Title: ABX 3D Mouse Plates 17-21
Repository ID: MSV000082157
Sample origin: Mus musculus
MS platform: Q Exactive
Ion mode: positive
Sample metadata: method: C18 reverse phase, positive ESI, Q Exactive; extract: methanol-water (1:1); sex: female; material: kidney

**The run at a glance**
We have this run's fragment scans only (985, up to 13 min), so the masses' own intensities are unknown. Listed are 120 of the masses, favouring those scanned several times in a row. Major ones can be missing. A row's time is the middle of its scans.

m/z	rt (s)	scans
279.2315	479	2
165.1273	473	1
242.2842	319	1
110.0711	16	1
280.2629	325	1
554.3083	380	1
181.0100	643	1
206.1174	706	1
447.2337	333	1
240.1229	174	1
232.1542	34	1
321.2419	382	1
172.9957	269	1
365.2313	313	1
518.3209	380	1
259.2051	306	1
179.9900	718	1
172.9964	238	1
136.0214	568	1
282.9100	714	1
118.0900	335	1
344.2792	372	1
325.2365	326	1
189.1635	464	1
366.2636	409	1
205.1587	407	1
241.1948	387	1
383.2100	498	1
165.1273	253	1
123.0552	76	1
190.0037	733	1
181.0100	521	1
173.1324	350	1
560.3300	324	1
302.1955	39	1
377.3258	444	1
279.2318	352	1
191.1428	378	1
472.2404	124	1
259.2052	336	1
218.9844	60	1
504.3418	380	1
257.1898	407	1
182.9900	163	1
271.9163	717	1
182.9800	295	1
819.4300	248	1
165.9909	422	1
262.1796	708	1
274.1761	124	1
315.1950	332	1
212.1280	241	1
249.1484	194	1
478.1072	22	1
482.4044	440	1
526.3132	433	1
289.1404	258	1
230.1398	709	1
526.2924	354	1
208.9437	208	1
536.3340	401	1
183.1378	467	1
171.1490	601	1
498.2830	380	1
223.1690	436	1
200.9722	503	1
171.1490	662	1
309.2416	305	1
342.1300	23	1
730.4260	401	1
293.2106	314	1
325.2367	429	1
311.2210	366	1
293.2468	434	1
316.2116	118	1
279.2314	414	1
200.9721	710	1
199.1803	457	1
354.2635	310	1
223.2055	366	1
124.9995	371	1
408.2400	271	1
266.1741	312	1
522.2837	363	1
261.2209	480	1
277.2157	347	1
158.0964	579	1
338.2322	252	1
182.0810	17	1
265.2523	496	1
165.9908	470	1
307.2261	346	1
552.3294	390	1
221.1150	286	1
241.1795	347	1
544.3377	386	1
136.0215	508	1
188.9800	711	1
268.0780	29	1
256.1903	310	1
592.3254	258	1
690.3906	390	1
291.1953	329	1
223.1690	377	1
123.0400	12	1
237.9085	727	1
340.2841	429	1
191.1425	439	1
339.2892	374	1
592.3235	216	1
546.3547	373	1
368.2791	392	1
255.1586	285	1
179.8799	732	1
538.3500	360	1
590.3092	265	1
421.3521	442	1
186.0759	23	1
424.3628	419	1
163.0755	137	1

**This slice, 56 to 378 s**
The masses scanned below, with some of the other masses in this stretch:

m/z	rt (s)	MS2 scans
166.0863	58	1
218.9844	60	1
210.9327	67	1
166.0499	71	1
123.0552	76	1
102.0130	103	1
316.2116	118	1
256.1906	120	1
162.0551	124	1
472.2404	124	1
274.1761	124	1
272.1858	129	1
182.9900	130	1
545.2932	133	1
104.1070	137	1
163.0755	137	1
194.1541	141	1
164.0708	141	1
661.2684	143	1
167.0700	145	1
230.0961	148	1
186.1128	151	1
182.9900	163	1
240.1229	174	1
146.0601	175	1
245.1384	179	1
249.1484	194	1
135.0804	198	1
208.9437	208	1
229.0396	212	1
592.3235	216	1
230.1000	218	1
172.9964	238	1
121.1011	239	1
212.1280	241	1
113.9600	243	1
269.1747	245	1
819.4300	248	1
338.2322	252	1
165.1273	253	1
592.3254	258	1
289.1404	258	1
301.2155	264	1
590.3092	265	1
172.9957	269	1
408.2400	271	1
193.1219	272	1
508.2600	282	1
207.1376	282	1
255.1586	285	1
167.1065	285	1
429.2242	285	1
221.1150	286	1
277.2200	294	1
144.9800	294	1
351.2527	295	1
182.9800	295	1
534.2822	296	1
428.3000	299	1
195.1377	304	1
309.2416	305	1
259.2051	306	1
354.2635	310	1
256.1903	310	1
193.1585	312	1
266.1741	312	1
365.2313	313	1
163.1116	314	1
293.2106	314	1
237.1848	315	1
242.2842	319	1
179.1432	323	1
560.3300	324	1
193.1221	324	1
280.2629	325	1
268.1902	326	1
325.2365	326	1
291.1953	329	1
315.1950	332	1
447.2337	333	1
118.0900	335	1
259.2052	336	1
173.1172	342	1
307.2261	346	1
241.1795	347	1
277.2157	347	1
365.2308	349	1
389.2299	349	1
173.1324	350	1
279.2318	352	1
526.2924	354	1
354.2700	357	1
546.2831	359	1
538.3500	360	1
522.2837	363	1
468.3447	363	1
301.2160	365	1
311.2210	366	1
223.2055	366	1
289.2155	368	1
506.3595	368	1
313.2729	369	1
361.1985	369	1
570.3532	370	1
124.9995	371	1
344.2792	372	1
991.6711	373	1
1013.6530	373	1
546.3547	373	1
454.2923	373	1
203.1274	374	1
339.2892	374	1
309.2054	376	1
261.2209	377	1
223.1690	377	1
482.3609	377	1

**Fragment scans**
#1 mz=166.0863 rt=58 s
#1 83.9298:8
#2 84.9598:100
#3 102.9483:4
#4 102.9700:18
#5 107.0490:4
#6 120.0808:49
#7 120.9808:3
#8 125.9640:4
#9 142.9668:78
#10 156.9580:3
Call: Composition C9H12NO2+; not identified further. Much of the strong signal is not assigned to this ion.

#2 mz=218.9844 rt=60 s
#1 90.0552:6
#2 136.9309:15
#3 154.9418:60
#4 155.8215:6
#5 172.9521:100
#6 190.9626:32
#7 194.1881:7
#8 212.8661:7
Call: Reads as inorganic or metal-containing ion. Estimated probability 0.80.

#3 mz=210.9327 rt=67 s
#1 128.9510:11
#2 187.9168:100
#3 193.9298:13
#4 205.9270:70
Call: Reads as inorganic or metal-containing ion. Estimated probability 0.80.

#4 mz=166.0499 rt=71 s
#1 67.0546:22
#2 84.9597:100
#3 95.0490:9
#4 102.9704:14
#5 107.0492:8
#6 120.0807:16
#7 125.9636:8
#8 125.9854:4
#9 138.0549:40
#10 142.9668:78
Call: Tentative composition C8H8NO3+. The call may need more than this one scan. Much of the strong signal is not assigned to this ion.

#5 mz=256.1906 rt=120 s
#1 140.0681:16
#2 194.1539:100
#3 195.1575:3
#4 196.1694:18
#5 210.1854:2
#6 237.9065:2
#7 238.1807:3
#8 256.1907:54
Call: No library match. Tentative formulas, best first: C14H26NO3+ 0.94. Top candidate: [M+H]+ of C14H25NO3. Under C14H26NO3+: fragments: 196.1694 C12H22NO+, 194.1539 C12H20NO+. Neutral losses: C2H4O2 to 196.1694.

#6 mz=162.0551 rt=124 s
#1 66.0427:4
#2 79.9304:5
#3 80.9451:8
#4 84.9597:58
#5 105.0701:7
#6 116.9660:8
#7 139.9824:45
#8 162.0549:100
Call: Tentative composition C9H8NO2+. This scan alone may not settle the call. Much of the strong signal is not assigned to this ion.

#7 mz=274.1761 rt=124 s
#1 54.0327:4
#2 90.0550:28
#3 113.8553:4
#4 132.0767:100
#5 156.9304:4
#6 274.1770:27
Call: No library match. Tentative formulas, best first: C12H24N3O4+ 0.39. By mass alone: 90.0550 C3H8NO2+.

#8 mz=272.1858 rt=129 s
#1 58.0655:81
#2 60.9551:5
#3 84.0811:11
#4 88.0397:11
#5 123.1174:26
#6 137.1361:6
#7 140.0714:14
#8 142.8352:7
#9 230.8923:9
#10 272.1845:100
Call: Tentative composition C14H26NO4+. This scan alone may not settle the call. Estimated probability 0.70.
Peak assignments:
m/z 272.1845 C14H26NO4+ (precursor)
m/z 140.0714 C7H10NO2+
m/z 123.1174 C9H15+
m/z 88.0397 C3H6NO2+
m/z 84.0811 C5H10N+
m/z 58.0655 C3H8N+

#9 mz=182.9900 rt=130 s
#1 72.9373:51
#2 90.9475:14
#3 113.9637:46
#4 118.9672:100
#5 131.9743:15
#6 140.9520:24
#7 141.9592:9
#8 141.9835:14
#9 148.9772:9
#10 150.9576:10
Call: Reads as inorganic or metal-containing ion. Estimated probability 0.80.

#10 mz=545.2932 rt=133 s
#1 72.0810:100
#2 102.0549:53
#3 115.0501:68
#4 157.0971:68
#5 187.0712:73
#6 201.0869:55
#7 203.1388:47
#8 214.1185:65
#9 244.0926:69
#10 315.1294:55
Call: Likely formula C23H40N6O9 ([M+H]+, ion C23H41N6O9+). Estimated probability 0.85.
Peak assignments:
m/z 315.1294 C12H19N4O6+
m/z 244.0926 C9H14N3O5+
m/z 214.1185 C9H16N3O3+
m/z 203.1388 C9H19N2O3+
m/z 201.0869 C8H13N2O4+
m/z 187.0712 C7H11N2O4+
m/z 157.0971 C7H13N2O2+
m/z 115.0501 C4H7N2O2+
m/z 102.0549 C4H8NO2+
m/z 72.0810 C4H10N+

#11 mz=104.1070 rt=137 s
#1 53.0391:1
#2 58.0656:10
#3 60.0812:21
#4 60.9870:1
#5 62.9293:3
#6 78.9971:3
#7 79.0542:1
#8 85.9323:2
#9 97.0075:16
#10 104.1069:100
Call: [M]+ of C5H14NO, probably Choline, C[N+](C)(C)CCO. Estimated probability 0.74. Class: Organonitrogen compounds.
Peak assignments:
m/z 104.1069 C5H14NO+ (precursor)
m/z 60.0812 C3H10N+ protonated trimethylamine
m/z 58.0656 C3H8N+ dimethyliminium
m/z 53.0391 C4H5+
Chance of each structure for C5H14NO [M]+:
0.74 Choline, C[N+](C)(C)CCO
0.26 other

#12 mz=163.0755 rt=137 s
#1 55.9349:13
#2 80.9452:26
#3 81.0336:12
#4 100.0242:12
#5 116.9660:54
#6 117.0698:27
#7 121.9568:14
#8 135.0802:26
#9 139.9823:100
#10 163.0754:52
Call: Composition C10H11O2+; not identified further. This scan alone may not settle the call. Much of the strong signal is not assigned to this ion.

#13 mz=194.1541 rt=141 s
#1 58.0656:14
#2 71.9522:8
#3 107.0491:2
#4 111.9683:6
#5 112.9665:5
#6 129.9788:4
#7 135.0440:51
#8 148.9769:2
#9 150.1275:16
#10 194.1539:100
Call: Tentative composition C12H20NO+. The call may need more than this one scan.

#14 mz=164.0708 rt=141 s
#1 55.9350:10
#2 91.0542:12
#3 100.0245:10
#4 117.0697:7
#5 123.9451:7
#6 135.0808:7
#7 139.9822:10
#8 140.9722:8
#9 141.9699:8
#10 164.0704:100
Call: Tentative composition C9H10NO2+. This scan alone may not settle the call.

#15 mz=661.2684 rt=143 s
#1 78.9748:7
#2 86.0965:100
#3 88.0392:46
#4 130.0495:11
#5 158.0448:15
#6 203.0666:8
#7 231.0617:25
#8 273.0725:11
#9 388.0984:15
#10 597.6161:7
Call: Likely formula C26H40N6O14 ([M+H]+, ion C26H41N6O14+). This scan alone may not settle the call. Estimated probability 0.79.
Peak assignments:
m/z 388.0984 C14H18N3O10+
m/z 158.0448 C6H8NO4+
m/z 130.0495 C5H8NO3+
m/z 88.0392 C3H6NO2+
m/z 86.0965 C5H12N+
Chance of each structure for C26H40N6O14 [M+H]+:
0.14 CCC(C)C(NC(=O)C(CC(=O)O)NC(=O)C(CC(=O)O)NC(=O)C(CC(=O)O)NC(C)=O)C(=O)NC(C)C(=O)NC(C)C(=O)O (in silico)
0.86 other

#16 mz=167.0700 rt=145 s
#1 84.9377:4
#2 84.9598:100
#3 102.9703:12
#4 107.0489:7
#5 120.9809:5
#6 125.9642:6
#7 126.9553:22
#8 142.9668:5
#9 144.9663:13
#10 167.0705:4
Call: Reads as calcium adduct ion (CaC3H15N2O3+). Estimated probability 0.61.

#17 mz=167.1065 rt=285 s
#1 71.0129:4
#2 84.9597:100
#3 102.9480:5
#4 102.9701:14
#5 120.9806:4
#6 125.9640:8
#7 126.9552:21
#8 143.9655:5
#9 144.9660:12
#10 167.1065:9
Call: Tentative composition C10H15O2+. The call may need more than this one scan. Much of the strong signal is not assigned to this ion.

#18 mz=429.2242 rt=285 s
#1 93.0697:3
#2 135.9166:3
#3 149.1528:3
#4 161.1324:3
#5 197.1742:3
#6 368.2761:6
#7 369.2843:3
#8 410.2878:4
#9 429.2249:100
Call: Composition C23H34NaO6+; not identified further. This scan alone may not settle the call.

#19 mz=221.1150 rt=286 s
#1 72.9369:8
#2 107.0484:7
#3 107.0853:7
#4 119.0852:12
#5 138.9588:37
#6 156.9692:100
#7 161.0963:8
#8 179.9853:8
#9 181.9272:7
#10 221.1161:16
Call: Reads as inorganic or metal-containing ion. Estimated probability 0.80.

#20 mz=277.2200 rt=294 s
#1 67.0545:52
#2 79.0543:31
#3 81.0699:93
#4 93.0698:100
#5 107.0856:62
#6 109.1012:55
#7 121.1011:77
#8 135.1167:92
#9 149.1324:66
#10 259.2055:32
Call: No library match. No confident formula. By mass alone: 67.0545 C5H7+.

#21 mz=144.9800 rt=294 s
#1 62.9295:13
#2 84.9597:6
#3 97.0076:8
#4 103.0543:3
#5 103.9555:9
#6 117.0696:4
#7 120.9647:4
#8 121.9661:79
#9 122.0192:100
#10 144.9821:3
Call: Reads as inorganic or metal-containing ion. Estimated probability 0.80.

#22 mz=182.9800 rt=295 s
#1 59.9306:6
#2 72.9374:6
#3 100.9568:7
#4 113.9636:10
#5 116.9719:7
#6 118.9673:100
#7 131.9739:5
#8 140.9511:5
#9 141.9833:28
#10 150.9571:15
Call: Reads as inorganic or metal-containing ion. Estimated probability 0.80.

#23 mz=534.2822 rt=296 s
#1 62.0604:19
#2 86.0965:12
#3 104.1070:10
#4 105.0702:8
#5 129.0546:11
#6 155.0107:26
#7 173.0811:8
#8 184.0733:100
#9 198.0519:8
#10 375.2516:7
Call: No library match. Tentative formulas, best first: C25H45NO9P+ 0.66. Top candidate: [M+H]+ of C25H44NO9P. Under C25H45NO9P+: fragment formulas: 375.2516 C23H35O4+, 198.0519 C5H13NO5P+, 184.0733 C5H15NO4P+, 173.0811 C8H13O4+, 155.0107 C3H8O5P+, 129.0546 C6H9O3+, 105.0702 C8H9+, 104.1070 C5H14NO+, 86.0965 C5H12N+, 62.0604 C2H8NO+.

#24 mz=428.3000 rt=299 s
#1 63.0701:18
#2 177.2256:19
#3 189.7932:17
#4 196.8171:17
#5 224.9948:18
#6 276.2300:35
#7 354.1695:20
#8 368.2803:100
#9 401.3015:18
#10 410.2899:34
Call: Tentative composition C23H42NO6+. Estimated probability 0.83.
Peak assignments:
m/z 410.2899 C23H40NO5+ (loss of H2O)
m/z 368.2803 C21H38NO4+ (loss of C2H4O2)
Chance of each structure for C23H41NO6 [M+H]+:
0.11 [2-acetamido-2-(acetyloxymethyl)-10-oxohexadecyl] acetate, CCCCCCC(=O)CCCCCCCC(COC(C)=O)(COC(C)=O)NC(C)=O
0.06 tris(4-carboxybutyl)-[(E)-oct-4-enyl]azanium, CCCC=CCCC[N+](CCCCC(=O)[O-])(CCCCC(=O)O)CCCCC(=O)O
0.04 tris(4-carboxybutyl)-[(E)-oct-5-enyl]azanium, CCC=CCCCC[N+](CCCCC(=O)[O-])(CCCCC(=O)O)CCCCC(=O)O
0.04 tris(4-carboxybutyl)-[(E)-oct-6-enyl]azanium, CC=CCCCCC[N+](CCCCC(=O)[O-])(CCCCC(=O)O)CCCCC(=O)O
0.03 tris(4-carboxybutyl)-[(Z)-oct-3-enyl]azanium, CCCCC=CCC[N+](CCCCC(=O)[O-])(CCCCC(=O)O)CCCCC(=O)O
0.72 other

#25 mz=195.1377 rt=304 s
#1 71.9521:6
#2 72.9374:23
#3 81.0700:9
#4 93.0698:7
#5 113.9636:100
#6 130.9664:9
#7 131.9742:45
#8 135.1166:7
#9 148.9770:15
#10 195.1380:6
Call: Likely formula C12H18O2 ([M+H]+, ion C12H19O2+). Much of the strong signal is not assigned to this ion.

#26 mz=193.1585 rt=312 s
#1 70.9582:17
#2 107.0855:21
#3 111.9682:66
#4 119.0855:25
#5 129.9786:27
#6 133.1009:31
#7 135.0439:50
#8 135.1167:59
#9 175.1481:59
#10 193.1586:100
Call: Likely formula C13H20O ([M+H]+, ion C13H21O+). Estimated probability 0.71.
Peak assignments:
m/z 193.1586 C13H21O+ (precursor)
m/z 175.1481 C13H19+ (loss of H2O)
m/z 135.1167 C10H15+ (loss of C3H6O)
m/z 133.1009 C10H13+ (loss of C3H8O)
m/z 119.0855 C9H11+ (loss of C4H10O)
m/z 107.0855 C8H11+ (loss of C5H10O)

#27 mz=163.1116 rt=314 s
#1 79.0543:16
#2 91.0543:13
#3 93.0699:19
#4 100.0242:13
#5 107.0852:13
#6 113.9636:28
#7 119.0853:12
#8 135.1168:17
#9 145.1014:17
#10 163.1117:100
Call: Composition C11H15O+; not identified further. Estimated probability 1.00.
Peak assignments:
m/z 163.1117 C11H15O+ (precursor)
m/z 145.1014 C11H13+ (loss of H2O)
m/z 135.1168 C10H15+ (loss of CO)
m/z 119.0853 C9H11+ (loss of C2H4O)
m/z 107.0852 C8H11+ (loss of C3H4O)
m/z 93.0699 C7H9+ (loss of C4H6O)
m/z 91.0543 C7H7+ (loss of C4H8O)
m/z 79.0543 C6H7+ (loss of C5H8O)

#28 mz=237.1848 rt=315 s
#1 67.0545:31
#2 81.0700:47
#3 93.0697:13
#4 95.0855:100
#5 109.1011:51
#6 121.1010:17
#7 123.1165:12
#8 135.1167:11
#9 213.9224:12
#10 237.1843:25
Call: A weak lead: FA 15:3, C15H24O2, [M+H]+. Estimated probability 0.53.
Peak assignments:
m/z 237.1843 C15H25O2+ (precursor)
m/z 135.1167 C10H15+
m/z 123.1165 C9H15+
m/z 121.1010 C9H13+
m/z 109.1011 C8H13+
m/z 95.0855 C7H11+
m/z 93.0697 C7H9+
m/z 81.0700 C6H9+
m/z 67.0545 C5H7+

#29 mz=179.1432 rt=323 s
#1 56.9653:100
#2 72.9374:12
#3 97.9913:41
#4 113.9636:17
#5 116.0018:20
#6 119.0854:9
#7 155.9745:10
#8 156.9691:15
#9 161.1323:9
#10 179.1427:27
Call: Composition C12H19O+; not identified further. Much of the strong signal is not assigned to this ion.

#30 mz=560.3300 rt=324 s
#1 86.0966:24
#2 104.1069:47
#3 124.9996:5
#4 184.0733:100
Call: Tentative composition C26H52NNaO8P+. Another ion of the same compound would help confirm this. Estimated probability 0.70.
Peak assignments:
m/z 104.1069 C5H14NO+
m/z 86.0966 C5H12N+

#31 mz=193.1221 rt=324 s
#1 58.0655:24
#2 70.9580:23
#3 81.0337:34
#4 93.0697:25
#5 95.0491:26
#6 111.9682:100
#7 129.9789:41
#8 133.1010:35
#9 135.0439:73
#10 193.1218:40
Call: Composition C12H17O2+; not identified further. Estimated probability 0.99.
Peak assignments:
m/z 193.1218 C12H17O2+ (precursor)
m/z 135.0439 C8H7O2+ (loss of C4H10)
m/z 133.1010 C10H13+ (loss of C2H4O2)
m/z 95.0491 C6H7O+ (loss of C6H10O)
m/z 93.0697 C7H9+
m/z 81.0337 C5H5O+

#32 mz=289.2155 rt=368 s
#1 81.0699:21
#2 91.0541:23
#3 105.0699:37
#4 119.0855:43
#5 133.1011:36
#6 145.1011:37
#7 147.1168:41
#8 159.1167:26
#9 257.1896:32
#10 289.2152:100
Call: Composition C19H29O2+; not identified further. Estimated probability 1.00.
Peak assignments:
m/z 289.2152 C19H29O2+ (precursor)
m/z 257.1896 C18H25O+ (loss of CH4O)
m/z 159.1167 C12H15+
m/z 147.1168 C11H15+
m/z 145.1011 C11H13+
m/z 133.1011 C10H13+
m/z 119.0855 C9H11+
m/z 105.0699 C8H9+
m/z 91.0541 C7H7+
m/z 81.0699 C6H9+

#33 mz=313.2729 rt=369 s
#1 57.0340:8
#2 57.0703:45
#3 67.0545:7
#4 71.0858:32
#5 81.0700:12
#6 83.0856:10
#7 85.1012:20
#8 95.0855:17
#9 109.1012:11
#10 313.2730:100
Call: Composition C19H37O3+; not identified further. Estimated probability 1.00. Class: Glycerolipids. Possibly formed in the source.
Peak assignments:
m/z 313.2730 C19H37O3+ (precursor)
m/z 109.1012 C8H13+
m/z 95.0855 C7H11+
m/z 85.1012 C6H13+
m/z 83.0856 C6H11+
m/z 81.0700 C6H9+
m/z 71.0858 C5H11+
m/z 67.0545 C5H7+
m/z 57.0703 C4H9+
m/z 57.0340 C3H5O+

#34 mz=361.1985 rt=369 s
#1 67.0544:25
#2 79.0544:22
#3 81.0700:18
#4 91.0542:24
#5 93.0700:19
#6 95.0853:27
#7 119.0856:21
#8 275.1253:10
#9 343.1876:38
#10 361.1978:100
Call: Likely formula C19H30O5 ([M+Na]+, ion C19H30NaO5+). Estimated probability 0.93.
Peak assignments:
m/z 361.1978 C19H30NaO5+ (precursor)
m/z 343.1876 C19H28NaO4+ (loss of H2O)
m/z 275.1253 C14H20NaO4+ (loss of C5H10O)
m/z 119.0856 C9H11+
m/z 95.0853 C7H11+
m/z 93.0700 C7H9+
m/z 91.0542 C7H7+
m/z 81.0700 C6H9+
m/z 79.0544 C6H7+
m/z 67.0544 C5H7+

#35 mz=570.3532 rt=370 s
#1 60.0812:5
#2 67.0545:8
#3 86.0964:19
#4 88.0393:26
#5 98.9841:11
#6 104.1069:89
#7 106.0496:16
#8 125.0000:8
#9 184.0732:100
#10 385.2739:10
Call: Lipid: LPC 22:5 (C30H52NO7P, [M+H]+).
Peak assignments:
m/z 385.2739 C25H37O3+
m/z 184.0732 C5H15NO4P+
m/z 125.0000 C2H6O4P+
m/z 106.0496 C3H8NO3+
m/z 104.1069 C5H14NO+
m/z 98.9841 H4O4P+
m/z 88.0393 C3H6NO2+
m/z 86.0964 C5H12N+
m/z 67.0545 C5H7+
m/z 60.0812 C3H10N+

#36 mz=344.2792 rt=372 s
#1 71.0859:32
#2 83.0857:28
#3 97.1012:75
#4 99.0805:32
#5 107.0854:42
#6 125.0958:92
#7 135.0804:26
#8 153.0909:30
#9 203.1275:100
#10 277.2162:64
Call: Composition C19H38NO4+; not identified further. Estimated probability 0.97.
Peak assignments:
m/z 277.2162 C18H29O2+
m/z 203.1275 C10H19O4+
m/z 153.0909 C9H13O2+
m/z 135.0804 C9H11O+
m/z 125.0958 C8H13O+
m/z 107.0854 C8H11+
m/z 99.0805 C6H11O+
m/z 97.1012 C7H13+
m/z 83.0857 C6H11+
m/z 71.0859 C5H11+

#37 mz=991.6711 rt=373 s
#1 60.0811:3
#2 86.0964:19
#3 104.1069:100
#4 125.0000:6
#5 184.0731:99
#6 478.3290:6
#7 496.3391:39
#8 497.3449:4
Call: Composition C48H101N2O14P2+; not identified further. Estimated probability 0.98. Class: Glycerophospholipids.
Peak assignments:
m/z 496.3391 C24H51NO7P+
m/z 478.3290 C24H49NO6P+
m/z 184.0731 C5H15NO4P+
m/z 125.0000 C2H6O4P+
m/z 104.1069 C5H14NO+
m/z 86.0964 C5H12N+

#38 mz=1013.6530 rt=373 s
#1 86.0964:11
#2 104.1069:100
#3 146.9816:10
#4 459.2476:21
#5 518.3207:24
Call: Composition C48H100N2NaO14P2+; not identified further. Estimated probability 0.99.
Peak assignments:
m/z 518.3207 C24H50NNaO7P+
m/z 146.9816 C2H5NaO4P+
m/z 104.1069 C5H14NO+
m/z 86.0964 C5H12N+

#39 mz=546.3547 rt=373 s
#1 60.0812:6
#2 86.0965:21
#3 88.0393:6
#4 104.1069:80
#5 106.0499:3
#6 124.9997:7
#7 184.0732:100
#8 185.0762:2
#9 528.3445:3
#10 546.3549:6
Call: lysophosphatidylcholine; LPC 20:3; C28H52NO7P; [M+H]+. Double-bond position and branching are not determined.
Peak assignments:
m/z 546.3549 C28H53NO7P+ (precursor)
m/z 184.0732 C5H15NO4P+
m/z 124.9997 C2H6O4P+
m/z 104.1069 C5H14NO+
m/z 88.0393 C3H6NO2+
m/z 86.0965 C5H12N+
m/z 60.0812 C3H10N+

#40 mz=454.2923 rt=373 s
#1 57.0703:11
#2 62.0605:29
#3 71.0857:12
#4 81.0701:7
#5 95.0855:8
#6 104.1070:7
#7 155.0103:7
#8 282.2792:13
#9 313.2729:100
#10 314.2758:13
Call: Lipid: LPE 16:0 (C21H44NO7P, [M+H]+). Branching and the place of the chain on the backbone are not determined.
Peak assignments:
m/z 313.2729 C19H37O3+
m/z 282.2792 C18H36NO+
m/z 155.0103 C3H8O5P+
m/z 95.0855 C7H11+
m/z 81.0701 C6H9+
m/z 71.0857 C5H11+
m/z 62.0605 C2H8NO+
m/z 57.0703 C4H9+

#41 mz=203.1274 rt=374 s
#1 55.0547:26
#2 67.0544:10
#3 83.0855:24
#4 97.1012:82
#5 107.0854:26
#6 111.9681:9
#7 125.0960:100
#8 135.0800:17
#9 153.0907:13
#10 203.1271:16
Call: Composition C10H19O4+; not identified further. Possibly formed in the source. Estimated probability 1.00.
Peak assignments:
m/z 203.1271 C10H19O4+ (precursor)
m/z 153.0907 C9H13O2+
m/z 135.0800 C9H11O+
m/z 125.0960 C8H13O+ (loss of C2H6O3)
m/z 107.0854 C8H11+
m/z 97.1012 C7H13+
m/z 83.0855 C6H11+
m/z 67.0544 C5H7+
m/z 55.0547 C4H7+

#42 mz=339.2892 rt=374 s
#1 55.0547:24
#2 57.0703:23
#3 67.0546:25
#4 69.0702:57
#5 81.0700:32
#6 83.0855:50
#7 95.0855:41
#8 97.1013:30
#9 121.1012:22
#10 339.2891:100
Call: Likely formula C21H40O4 ([M+H-H2O]+, ion C21H39O3+). Estimated probability 0.98. Class: Glycerolipids.
Peak assignments:
m/z 339.2891 C21H39O3+ (precursor)
m/z 121.1012 C9H13+
m/z 97.1013 C7H13+
m/z 95.0855 C7H11+
m/z 83.0855 C6H11+
m/z 81.0700 C6H9+
m/z 69.0702 C5H9+
m/z 67.0546 C5H7+
m/z 57.0703 C4H9+
m/z 55.0547 C4H7+

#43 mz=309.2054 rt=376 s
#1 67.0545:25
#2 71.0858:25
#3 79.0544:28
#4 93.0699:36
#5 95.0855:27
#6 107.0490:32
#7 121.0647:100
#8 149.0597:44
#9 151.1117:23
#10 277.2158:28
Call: Tentative composition C18H29O4+. Another ion of the same compound would help confirm this. Estimated probability 0.63.
Peak assignments:
m/z 151.1117 C10H15O+
m/z 149.0597 C9H9O2+
m/z 121.0647 C8H9O+
m/z 107.0490 C7H7O+
m/z 95.0855 C7H11+
m/z 93.0699 C7H9+
m/z 79.0544 C6H7+
m/z 71.0858 C5H11+
m/z 67.0545 C5H7+

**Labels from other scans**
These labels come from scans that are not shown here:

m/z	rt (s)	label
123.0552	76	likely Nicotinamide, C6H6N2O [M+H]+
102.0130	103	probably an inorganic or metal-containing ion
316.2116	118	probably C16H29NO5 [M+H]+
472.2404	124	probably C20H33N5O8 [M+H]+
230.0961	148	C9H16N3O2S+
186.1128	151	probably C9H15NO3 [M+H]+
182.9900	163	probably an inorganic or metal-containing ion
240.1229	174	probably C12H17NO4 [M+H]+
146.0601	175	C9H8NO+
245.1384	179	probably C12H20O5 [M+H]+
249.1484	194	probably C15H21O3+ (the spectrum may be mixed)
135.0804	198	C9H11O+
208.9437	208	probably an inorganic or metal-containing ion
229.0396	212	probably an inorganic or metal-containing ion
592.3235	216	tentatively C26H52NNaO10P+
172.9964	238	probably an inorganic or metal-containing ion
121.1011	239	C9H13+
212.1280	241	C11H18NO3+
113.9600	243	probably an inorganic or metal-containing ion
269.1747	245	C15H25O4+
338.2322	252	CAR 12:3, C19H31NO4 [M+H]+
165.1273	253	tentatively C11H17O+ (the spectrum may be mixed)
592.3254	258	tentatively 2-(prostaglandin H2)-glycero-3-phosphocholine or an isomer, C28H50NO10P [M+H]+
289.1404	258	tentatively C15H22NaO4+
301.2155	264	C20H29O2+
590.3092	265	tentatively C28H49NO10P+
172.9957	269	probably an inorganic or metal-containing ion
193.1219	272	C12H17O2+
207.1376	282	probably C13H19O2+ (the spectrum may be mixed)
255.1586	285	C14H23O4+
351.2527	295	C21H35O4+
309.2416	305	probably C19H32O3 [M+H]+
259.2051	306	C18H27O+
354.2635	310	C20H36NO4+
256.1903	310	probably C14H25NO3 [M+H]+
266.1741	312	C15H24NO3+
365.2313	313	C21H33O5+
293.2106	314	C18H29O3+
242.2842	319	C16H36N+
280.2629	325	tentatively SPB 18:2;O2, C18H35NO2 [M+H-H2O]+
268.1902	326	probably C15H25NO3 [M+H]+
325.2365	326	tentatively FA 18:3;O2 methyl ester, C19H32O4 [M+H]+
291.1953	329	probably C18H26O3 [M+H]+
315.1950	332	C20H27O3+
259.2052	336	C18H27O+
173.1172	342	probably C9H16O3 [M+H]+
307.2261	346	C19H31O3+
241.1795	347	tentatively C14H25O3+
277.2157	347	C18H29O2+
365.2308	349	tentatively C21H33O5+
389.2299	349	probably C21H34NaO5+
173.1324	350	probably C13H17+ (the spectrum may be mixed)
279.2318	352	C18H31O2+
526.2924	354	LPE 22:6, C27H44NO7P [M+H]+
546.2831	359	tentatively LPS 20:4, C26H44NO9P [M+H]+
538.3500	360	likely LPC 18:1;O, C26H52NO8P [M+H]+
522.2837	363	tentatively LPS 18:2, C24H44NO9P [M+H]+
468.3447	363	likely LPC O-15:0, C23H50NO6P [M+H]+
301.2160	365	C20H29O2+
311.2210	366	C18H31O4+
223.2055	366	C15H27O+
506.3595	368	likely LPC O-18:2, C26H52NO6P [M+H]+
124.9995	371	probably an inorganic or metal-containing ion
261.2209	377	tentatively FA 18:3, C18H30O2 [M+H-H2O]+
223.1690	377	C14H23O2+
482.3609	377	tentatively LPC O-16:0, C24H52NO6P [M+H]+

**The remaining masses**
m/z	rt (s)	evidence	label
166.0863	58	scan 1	probably C9H12NO2+ (the spectrum may be mixed)
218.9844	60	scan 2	probably an inorganic or metal-containing ion
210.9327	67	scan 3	probably an inorganic or metal-containing ion
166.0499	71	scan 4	tentatively C8H8NO3+ (the spectrum may be mixed)
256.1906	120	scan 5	no label
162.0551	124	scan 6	tentatively C9H8NO2+ (the spectrum may be mixed)
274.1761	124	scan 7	no label
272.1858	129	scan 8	tentatively C14H26NO4+
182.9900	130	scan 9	probably an inorganic or metal-containing ion
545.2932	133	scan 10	probably C23H40N6O9 [M+H]+
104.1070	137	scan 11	likely Choline, C5H14NO [M]+
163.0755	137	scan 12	probably C10H11O2+ (the spectrum may be mixed)
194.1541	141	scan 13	tentatively C12H20NO+
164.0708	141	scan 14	tentatively C9H10NO2+
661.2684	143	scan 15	probably C26H40N6O14 [M+H]+
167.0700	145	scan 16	probably a calcium adduct ion
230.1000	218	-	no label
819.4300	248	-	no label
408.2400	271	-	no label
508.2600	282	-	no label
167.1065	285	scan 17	tentatively C10H15O2+ (the spectrum may be mixed)
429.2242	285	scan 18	probably C23H34NaO6+
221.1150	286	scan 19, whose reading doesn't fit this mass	no label
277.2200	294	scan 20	no label
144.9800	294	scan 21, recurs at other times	probably an inorganic or metal-containing ion (perhaps background, or a peak's tail)
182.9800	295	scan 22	probably an inorganic or metal-containing ion
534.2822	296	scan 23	no label
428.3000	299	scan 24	tentatively C23H42NO6+
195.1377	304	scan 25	probably C12H18O2 [M+H]+ (the spectrum may be mixed)
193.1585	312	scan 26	probably C13H20O [M+H]+
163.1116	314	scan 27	C11H15O+
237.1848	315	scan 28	tentatively FA 15:3, C15H24O2 [M+H]+
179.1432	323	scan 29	probably C12H19O+ (the spectrum may be mixed)
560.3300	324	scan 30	tentatively C26H52NNaO8P+
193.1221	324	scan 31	C12H17O2+
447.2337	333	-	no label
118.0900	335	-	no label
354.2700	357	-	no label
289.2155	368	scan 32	C19H29O2+
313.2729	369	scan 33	C19H37O3+
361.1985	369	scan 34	probably C19H30O5 [M+Na]+
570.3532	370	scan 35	LPC 22:5, C30H52NO7P [M+H]+
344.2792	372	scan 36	C19H38NO4+
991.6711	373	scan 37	C48H101N2O14P2+
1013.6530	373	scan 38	C48H100N2NaO14P2+
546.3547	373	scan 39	LPC 20:3, C28H52NO7P [M+H]+
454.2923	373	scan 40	LPE 16:0, C21H44NO7P [M+H]+
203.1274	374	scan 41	C10H19O4+
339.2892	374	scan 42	probably C21H40O4 [M+H-H2O]+
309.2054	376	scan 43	tentatively C18H29O4+